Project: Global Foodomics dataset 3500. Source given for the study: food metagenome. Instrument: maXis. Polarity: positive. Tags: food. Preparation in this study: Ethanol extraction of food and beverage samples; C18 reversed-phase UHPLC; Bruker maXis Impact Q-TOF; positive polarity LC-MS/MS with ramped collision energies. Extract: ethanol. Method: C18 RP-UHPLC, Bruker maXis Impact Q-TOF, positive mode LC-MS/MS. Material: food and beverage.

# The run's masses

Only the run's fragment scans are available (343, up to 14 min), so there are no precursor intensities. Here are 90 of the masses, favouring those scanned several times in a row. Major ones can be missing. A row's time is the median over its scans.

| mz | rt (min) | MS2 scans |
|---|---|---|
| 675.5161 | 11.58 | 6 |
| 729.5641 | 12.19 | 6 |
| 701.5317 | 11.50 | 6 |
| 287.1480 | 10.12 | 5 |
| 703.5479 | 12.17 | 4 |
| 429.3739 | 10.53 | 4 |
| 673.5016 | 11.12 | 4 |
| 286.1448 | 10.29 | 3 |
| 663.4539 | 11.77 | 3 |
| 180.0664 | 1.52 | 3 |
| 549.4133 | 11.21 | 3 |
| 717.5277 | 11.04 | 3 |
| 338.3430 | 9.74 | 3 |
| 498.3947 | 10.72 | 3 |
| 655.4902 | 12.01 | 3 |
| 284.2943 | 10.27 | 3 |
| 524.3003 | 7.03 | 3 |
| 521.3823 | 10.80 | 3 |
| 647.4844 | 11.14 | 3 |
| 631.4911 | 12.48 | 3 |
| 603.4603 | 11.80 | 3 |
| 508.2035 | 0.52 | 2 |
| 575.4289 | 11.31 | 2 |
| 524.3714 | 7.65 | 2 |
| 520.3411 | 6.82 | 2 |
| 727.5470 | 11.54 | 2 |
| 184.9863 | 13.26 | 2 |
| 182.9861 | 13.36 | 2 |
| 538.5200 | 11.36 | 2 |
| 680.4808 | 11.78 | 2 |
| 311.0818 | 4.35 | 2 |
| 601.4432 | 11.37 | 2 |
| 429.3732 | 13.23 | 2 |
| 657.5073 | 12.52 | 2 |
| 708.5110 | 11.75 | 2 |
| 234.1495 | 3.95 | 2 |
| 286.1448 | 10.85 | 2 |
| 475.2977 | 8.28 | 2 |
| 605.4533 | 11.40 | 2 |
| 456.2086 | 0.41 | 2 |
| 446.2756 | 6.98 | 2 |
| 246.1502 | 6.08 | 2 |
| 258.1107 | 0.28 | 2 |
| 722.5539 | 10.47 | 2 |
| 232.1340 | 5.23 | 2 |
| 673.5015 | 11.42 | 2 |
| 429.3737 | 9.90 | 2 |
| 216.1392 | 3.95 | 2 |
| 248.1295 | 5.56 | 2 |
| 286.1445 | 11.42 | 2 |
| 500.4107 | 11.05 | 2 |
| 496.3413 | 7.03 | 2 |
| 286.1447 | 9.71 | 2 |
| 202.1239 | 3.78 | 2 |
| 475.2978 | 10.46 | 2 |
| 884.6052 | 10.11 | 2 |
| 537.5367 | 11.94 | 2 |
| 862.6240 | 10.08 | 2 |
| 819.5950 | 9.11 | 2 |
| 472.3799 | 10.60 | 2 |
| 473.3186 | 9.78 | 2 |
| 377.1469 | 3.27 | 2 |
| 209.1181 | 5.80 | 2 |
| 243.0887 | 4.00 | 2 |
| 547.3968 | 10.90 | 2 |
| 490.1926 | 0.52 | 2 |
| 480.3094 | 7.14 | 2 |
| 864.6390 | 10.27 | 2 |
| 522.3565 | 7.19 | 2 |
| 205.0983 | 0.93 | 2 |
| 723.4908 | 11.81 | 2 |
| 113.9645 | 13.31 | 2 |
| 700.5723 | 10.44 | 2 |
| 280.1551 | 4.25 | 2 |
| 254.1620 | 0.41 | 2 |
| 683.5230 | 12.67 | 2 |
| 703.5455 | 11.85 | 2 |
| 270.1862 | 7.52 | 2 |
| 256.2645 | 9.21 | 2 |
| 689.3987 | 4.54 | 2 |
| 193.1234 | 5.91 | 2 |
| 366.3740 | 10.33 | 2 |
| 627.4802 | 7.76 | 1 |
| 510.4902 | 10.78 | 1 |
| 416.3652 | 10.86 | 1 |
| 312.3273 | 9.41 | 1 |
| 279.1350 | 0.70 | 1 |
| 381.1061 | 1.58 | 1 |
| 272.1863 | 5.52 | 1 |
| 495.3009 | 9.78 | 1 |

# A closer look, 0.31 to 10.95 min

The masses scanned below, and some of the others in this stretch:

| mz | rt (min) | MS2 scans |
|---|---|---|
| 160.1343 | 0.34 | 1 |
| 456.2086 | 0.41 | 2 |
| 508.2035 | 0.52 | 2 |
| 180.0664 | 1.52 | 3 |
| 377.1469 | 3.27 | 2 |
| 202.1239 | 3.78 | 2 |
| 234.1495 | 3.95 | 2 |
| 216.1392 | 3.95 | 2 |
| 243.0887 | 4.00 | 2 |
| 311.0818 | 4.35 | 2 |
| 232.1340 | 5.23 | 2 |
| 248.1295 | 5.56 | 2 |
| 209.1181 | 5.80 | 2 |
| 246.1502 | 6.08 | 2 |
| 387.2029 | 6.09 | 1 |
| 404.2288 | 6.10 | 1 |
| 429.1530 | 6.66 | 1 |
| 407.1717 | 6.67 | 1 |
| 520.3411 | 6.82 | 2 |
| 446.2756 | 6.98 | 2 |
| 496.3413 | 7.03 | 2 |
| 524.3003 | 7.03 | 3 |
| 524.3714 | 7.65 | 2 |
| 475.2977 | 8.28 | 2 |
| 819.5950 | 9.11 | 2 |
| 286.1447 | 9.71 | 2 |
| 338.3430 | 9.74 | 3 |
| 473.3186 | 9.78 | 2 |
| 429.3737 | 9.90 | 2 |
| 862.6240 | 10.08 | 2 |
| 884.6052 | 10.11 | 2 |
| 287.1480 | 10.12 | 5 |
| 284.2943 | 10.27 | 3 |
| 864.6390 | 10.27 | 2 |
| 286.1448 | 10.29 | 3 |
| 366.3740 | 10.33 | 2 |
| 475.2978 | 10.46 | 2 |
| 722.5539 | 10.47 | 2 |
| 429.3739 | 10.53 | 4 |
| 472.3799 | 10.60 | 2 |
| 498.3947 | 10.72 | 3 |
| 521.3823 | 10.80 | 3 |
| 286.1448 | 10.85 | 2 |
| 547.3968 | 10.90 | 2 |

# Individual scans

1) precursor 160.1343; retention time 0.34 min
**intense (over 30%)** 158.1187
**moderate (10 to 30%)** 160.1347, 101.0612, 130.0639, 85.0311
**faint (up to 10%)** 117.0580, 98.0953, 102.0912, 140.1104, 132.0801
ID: Ion formula C8H18NO2+; adduct and structure open. A better scan would help confirm this.

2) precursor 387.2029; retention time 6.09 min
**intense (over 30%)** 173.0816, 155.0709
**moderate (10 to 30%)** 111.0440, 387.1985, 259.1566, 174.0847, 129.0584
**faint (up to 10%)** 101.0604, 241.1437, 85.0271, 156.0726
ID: [M+H]+ of C19H30O8; best candidate, uncertain: CC1(C)COC(=O)CCCCC(=O)OCCOC(=O)CCCCC(=O)OC1. Likely class: Carboxylic acids and derivatives.
Chance of each structure for C19H30O8 [M+H]+:
  CC1(C)COC(=O)CCCCC(=O)OCCOC(=O)CCCCC(=O)OC1: 0.67
  not listed: 0.33
Assigned peaks:
  259.1566: C13H23O5+ loss of C6H8O3
  241.1437: C13H21O4+ loss of C6H10O4
  173.0816: C8H13O4+
  155.0709: C8H11O3+
  111.0440: C6H7O2+
  101.0604: C5H9O2+

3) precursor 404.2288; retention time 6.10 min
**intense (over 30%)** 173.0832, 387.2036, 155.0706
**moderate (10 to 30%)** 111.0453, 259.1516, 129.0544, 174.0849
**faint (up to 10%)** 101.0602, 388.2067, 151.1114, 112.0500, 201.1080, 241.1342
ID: Appears at about the same time as scan 2, and the two masses fit one molecule, C19H30O8, as [M+H]+ there and [M+NH4]+ here. So this ion is probably C19H34NO8+.
Assigned peaks:
  387.2036: C19H31O8+ loss of NH3
  155.0706: C8H11O3+
  129.0544: C6H9O3+
  111.0453: C6H7O2+
  101.0602: C5H9O2+

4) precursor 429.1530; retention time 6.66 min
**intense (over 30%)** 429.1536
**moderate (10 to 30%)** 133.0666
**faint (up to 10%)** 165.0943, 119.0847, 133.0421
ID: Ion formula C21H26NaO8+; adduct and structure open. Another ion of the same compound would help confirm this.

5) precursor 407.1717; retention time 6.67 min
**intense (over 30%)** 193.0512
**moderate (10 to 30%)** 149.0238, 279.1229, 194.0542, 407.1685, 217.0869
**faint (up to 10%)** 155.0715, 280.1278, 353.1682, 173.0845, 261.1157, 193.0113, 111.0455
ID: Ion C21H27O8+, likely [M+H]+ of C21H26O8; structure open. Likely class: Carboxylic acids and derivatives.
Chance of each structure for C21H26O8 [M+H]+:
  CC1(C)COC(=O)CCCCC(=O)OCCOC(=O)c2ccccc2C(=O)OC1: 0.15
  CC1(C)COC(=O)CCCCC(=O)OCCOC(=O)c2ccc(cc2)C(=O)OC1 (in silico): 0.05
  not listed: 0.80
Assigned peaks:
  407.1685: precursor
  279.1229: C15H19O5+ loss of C6H8O3
  217.0869: C13H13O3+ loss of C8H14O5
  193.0512: C10H9O4+
  155.0715: C8H11O3+
  149.0238: C8H5O3+

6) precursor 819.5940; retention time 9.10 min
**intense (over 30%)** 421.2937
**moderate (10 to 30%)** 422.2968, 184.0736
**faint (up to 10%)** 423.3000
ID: Ion formula probably C46H85NaO8P+. Another ion of the same compound would help confirm this.
Assigned peaks:
  421.2937: C23H42NaO5+

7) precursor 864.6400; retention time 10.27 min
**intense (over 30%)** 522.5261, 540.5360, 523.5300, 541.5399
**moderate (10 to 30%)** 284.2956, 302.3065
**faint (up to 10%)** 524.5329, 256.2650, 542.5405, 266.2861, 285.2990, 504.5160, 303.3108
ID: A weak lead: Hex2Cer 34:0;O2, C46H89NO13, [M+H]+.
Assigned peaks:
  540.5360: C34H70NO3+
  522.5261: C34H68NO2+
  504.5160: C34H66NO+
  302.3065: C18H40NO2+
  284.2956: C18H38NO+
  266.2861: C18H36N+
  256.2650: C16H34NO+

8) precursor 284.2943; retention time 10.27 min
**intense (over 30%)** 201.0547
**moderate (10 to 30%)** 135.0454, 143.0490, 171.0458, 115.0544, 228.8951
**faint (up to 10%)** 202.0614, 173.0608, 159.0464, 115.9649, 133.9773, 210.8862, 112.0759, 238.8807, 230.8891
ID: Ion formula probably C18H38NO+. May be an in-source fragment. Much of the strong signal is not assigned to this ion.

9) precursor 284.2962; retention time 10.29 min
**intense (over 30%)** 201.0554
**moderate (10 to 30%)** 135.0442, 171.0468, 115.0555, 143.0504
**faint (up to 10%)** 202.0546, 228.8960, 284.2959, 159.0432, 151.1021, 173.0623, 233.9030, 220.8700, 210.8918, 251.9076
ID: Ion formula probably C18H38NO+. May be an in-source fragment. Much of the strong signal is not assigned to this ion.

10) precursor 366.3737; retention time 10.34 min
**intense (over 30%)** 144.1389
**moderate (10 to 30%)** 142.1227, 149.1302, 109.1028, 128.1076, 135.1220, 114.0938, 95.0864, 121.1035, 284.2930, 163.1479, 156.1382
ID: Likely the lipid FA 24:1 amide (C24H47NO, [M+H]+). A better scan would help confirm this.
Assigned peaks:
  156.1382: C9H18NO+
  144.1389: C8H18NO+
  142.1227: C8H16NO+
  128.1076: C7H14NO+
  95.0864: C7H11+

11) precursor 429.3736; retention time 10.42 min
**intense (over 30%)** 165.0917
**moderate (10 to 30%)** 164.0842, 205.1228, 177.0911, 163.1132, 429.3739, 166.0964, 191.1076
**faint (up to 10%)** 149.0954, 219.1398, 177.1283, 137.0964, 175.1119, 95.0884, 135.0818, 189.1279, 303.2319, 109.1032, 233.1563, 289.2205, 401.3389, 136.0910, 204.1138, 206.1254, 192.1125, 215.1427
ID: Ion C29H49O2+, likely [M+H]+ of C29H48O2; structure open. Likely class: Prenol lipids.
Assigned peaks:
  429.3739: precursor
  219.1398: C14H19O2+
  205.1228: C13H17O2+
  191.1076: C12H15O2+
  177.1283: C12H17O+
  177.0911: C11H13O2+
  165.0917: C10H13O2+
  164.0842: C10H12O2+•
  163.1132: C11H15O+
  137.0964: C9H13O+

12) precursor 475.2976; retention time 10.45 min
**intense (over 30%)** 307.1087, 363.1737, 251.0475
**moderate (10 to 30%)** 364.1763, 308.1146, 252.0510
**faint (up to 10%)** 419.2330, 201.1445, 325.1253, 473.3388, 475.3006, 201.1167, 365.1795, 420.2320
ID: Ion formula C28H44O4P+; adduct and structure open. Likely class: Organic phosphoric acids and derivatives. A better scan would help confirm this.
Assigned peaks:
  475.3006: precursor
  363.1737: C20H28O4P+ loss of C8H16
  251.0475: C12H12O4P+

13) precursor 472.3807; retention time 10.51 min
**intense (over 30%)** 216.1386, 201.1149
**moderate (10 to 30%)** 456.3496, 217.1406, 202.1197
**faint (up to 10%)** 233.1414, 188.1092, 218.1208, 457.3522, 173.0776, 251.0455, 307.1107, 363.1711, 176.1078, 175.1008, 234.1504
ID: Ion formula probably C30H50NO3+.
Assigned peaks:
  456.3496: C29H46NO3+ loss of CH4
  216.1386: C14H18NO+
  201.1149: C13H15NO+•

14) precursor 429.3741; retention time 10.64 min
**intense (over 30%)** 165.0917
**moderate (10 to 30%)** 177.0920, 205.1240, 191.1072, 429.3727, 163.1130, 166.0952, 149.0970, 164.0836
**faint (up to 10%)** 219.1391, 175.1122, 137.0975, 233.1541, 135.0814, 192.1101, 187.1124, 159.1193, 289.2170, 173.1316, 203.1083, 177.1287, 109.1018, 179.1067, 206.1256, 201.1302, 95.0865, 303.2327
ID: Ion C29H49O2+, likely [M+H]+ of C29H48O2; structure open. Likely class: Prenol lipids.
Assigned peaks:
  429.3727: precursor
  233.1541: C15H21O2+ loss of C14H28
  219.1391: C14H19O2+
  205.1240: C13H17O2+
  191.1072: C12H15O2+
  177.0920: C11H13O2+
  175.1122: C12H15O+
  165.0917: C10H13O2+
  164.0836: C10H12O2+•
  163.1130: C11H15O+
  149.0970: C10H13O+
  137.0975: C9H13O+
  135.0814: C9H11O+

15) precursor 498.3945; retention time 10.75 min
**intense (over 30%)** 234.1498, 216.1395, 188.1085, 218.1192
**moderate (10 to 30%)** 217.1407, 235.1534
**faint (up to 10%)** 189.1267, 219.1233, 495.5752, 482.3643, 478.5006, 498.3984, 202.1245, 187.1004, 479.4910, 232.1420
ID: Ion formula probably C32H52NO3+.
Assigned peaks:
  498.3984: precursor
  482.3643: C31H48NO3+ loss of CH4
  234.1498: C14H20NO2+
  218.1192: C13H16NO2+
  216.1395: C14H18NO+
  188.1085: C12H14NO+

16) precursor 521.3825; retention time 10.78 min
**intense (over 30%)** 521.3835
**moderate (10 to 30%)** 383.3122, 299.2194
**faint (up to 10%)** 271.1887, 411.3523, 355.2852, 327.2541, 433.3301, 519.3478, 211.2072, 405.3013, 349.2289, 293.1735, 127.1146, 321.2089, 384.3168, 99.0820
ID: Ion formula C29H54NaO6+; adduct and structure open. Likely class: Glycerolipids.
Assigned peaks:
  521.3835: precursor
  433.3301: C25H46NaO4+ loss of C4H8O2
  405.3013: C23H42NaO4+ loss of C6H12O2
  299.2194: C15H32NaO4+
  293.1735: C15H26NaO4+
  271.1887: C13H28NaO4+
  211.2072: C14H27O+

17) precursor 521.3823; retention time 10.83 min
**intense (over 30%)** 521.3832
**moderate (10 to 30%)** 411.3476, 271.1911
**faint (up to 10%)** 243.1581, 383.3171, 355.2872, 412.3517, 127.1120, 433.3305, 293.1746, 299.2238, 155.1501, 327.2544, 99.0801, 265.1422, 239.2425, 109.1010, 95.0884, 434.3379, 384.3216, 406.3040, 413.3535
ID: Ion C29H54NaO6+, likely [M+Na]+ of C29H54O6; structure open. Likely class: Glycerolipids.
Assigned peaks:
  521.3832: precursor
  433.3305: C25H46NaO4+ loss of C4H8O2
  355.2872: C21H39O4+ loss of C8H15NaO2
  327.2544: C19H35O4+ loss of C10H19NaO2
  299.2238: C17H31O4+
  293.1746: C15H26NaO4+
  271.1911: C15H27O4+
  265.1422: C13H22NaO4+
  243.1581: C11H24NaO4+
  127.1120: C8H15O+
  109.1010: C8H13+
  99.0801: C6H11O+

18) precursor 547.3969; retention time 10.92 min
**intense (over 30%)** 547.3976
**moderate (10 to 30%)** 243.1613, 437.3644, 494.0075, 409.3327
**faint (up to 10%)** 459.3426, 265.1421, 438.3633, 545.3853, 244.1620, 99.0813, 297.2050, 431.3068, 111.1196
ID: Ion formula probably C31H56NaO6+.
Assigned peaks:
  547.3976: precursor
  297.2050: C15H30NaO4+
  265.1421: C13H22NaO4+
  243.1613: C13H23O4+
  99.0813: C6H11O+

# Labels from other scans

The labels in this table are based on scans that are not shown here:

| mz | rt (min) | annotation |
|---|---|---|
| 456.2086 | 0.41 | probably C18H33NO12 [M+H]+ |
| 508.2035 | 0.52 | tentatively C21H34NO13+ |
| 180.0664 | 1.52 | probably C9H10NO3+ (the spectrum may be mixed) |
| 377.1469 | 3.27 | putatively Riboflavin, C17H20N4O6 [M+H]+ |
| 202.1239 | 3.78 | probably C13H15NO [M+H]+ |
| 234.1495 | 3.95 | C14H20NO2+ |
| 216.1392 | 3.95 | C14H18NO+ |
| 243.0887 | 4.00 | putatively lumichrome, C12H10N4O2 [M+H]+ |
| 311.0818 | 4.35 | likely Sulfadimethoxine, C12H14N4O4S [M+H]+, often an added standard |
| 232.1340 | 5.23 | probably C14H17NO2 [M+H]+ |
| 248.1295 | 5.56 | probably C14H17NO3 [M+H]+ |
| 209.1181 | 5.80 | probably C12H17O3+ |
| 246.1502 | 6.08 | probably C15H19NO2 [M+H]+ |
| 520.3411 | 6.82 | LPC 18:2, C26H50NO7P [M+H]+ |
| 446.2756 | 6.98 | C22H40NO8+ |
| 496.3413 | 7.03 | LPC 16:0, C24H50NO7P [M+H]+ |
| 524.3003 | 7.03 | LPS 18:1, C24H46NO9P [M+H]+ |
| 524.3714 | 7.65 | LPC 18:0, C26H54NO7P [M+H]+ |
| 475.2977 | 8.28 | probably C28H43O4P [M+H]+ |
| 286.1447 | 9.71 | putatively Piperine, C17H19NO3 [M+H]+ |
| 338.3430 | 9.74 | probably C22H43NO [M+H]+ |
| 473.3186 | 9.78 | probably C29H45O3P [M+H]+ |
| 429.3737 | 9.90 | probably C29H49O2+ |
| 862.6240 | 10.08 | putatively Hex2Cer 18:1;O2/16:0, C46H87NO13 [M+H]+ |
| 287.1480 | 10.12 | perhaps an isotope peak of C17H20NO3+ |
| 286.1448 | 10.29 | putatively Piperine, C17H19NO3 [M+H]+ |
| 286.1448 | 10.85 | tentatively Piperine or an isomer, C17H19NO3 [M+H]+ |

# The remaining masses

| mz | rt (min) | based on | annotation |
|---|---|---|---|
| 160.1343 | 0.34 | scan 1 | probably C8H18NO2+ |
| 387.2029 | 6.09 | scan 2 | tentatively CC1(C)COC(=O)CCCCC(=O)OCCOC(=O)CCCCC(=O)OC1, C19H30O8 [M+H]+, usually a lab contaminant |
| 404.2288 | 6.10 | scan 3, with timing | probably [M+NH4]+ of the molecule that gives 387.2029 (tentatively CC1(C)COC(=O)CCCCC(=O)OCCOC(=O)CCCCC(=O)OC1), usually a lab contaminant |
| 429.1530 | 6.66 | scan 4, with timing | probably [M+Na]+ of the molecule that gives 407.1717 (C21H26O8) |
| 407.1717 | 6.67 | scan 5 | probably C21H26O8 [M+H]+ |
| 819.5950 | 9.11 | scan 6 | tentatively C46H85NaO8P+ |
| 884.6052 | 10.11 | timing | probably [M+Na]+ of the molecule that gives 862.6240 (putatively Hex2Cer 18:1;O2/16:0) |
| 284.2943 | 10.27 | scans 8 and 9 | tentatively C18H38NO+ (the spectrum may be mixed) |
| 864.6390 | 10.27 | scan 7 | tentatively Hex2Cer 34:0;O2, C46H89NO13 [M+H]+ |
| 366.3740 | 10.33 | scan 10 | likely FA 24:1 amide, C24H47NO [M+H]+, usually a lab contaminant |
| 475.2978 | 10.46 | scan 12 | probably C28H44O4P+ |
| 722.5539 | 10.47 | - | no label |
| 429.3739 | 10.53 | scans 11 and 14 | probably C29H48O2 [M+H]+ |
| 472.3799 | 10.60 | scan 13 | tentatively C30H50NO3+ |
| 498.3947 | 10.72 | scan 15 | tentatively C32H52NO3+ |
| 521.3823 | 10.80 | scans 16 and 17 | probably C29H54O6 [M+Na]+ |
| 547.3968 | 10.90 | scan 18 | tentatively C31H56NaO6+ |

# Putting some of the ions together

- At 6.09 min, 2 masses probably come from one molecule, tentatively CC1(C)COC(=O)CCCCC(=O)OCCOC(=O)CCCCC(=O)OC1 (C19H30O8), usually a lab contaminant: 387.2029 [M+H]+ and 404.2288 [M+NH4]+.
- At 6.67 min, 2 masses probably come from one molecule, C21H26O8: 407.1717 [M+H]+ and 429.1530 [M+Na]+.
- At 10.08 min, 2 masses probably come from one molecule, putatively Hex2Cer 18:1;O2/16:0 (C46H87NO13): 862.6240 [M+H]+ and 884.6052 [M+Na]+.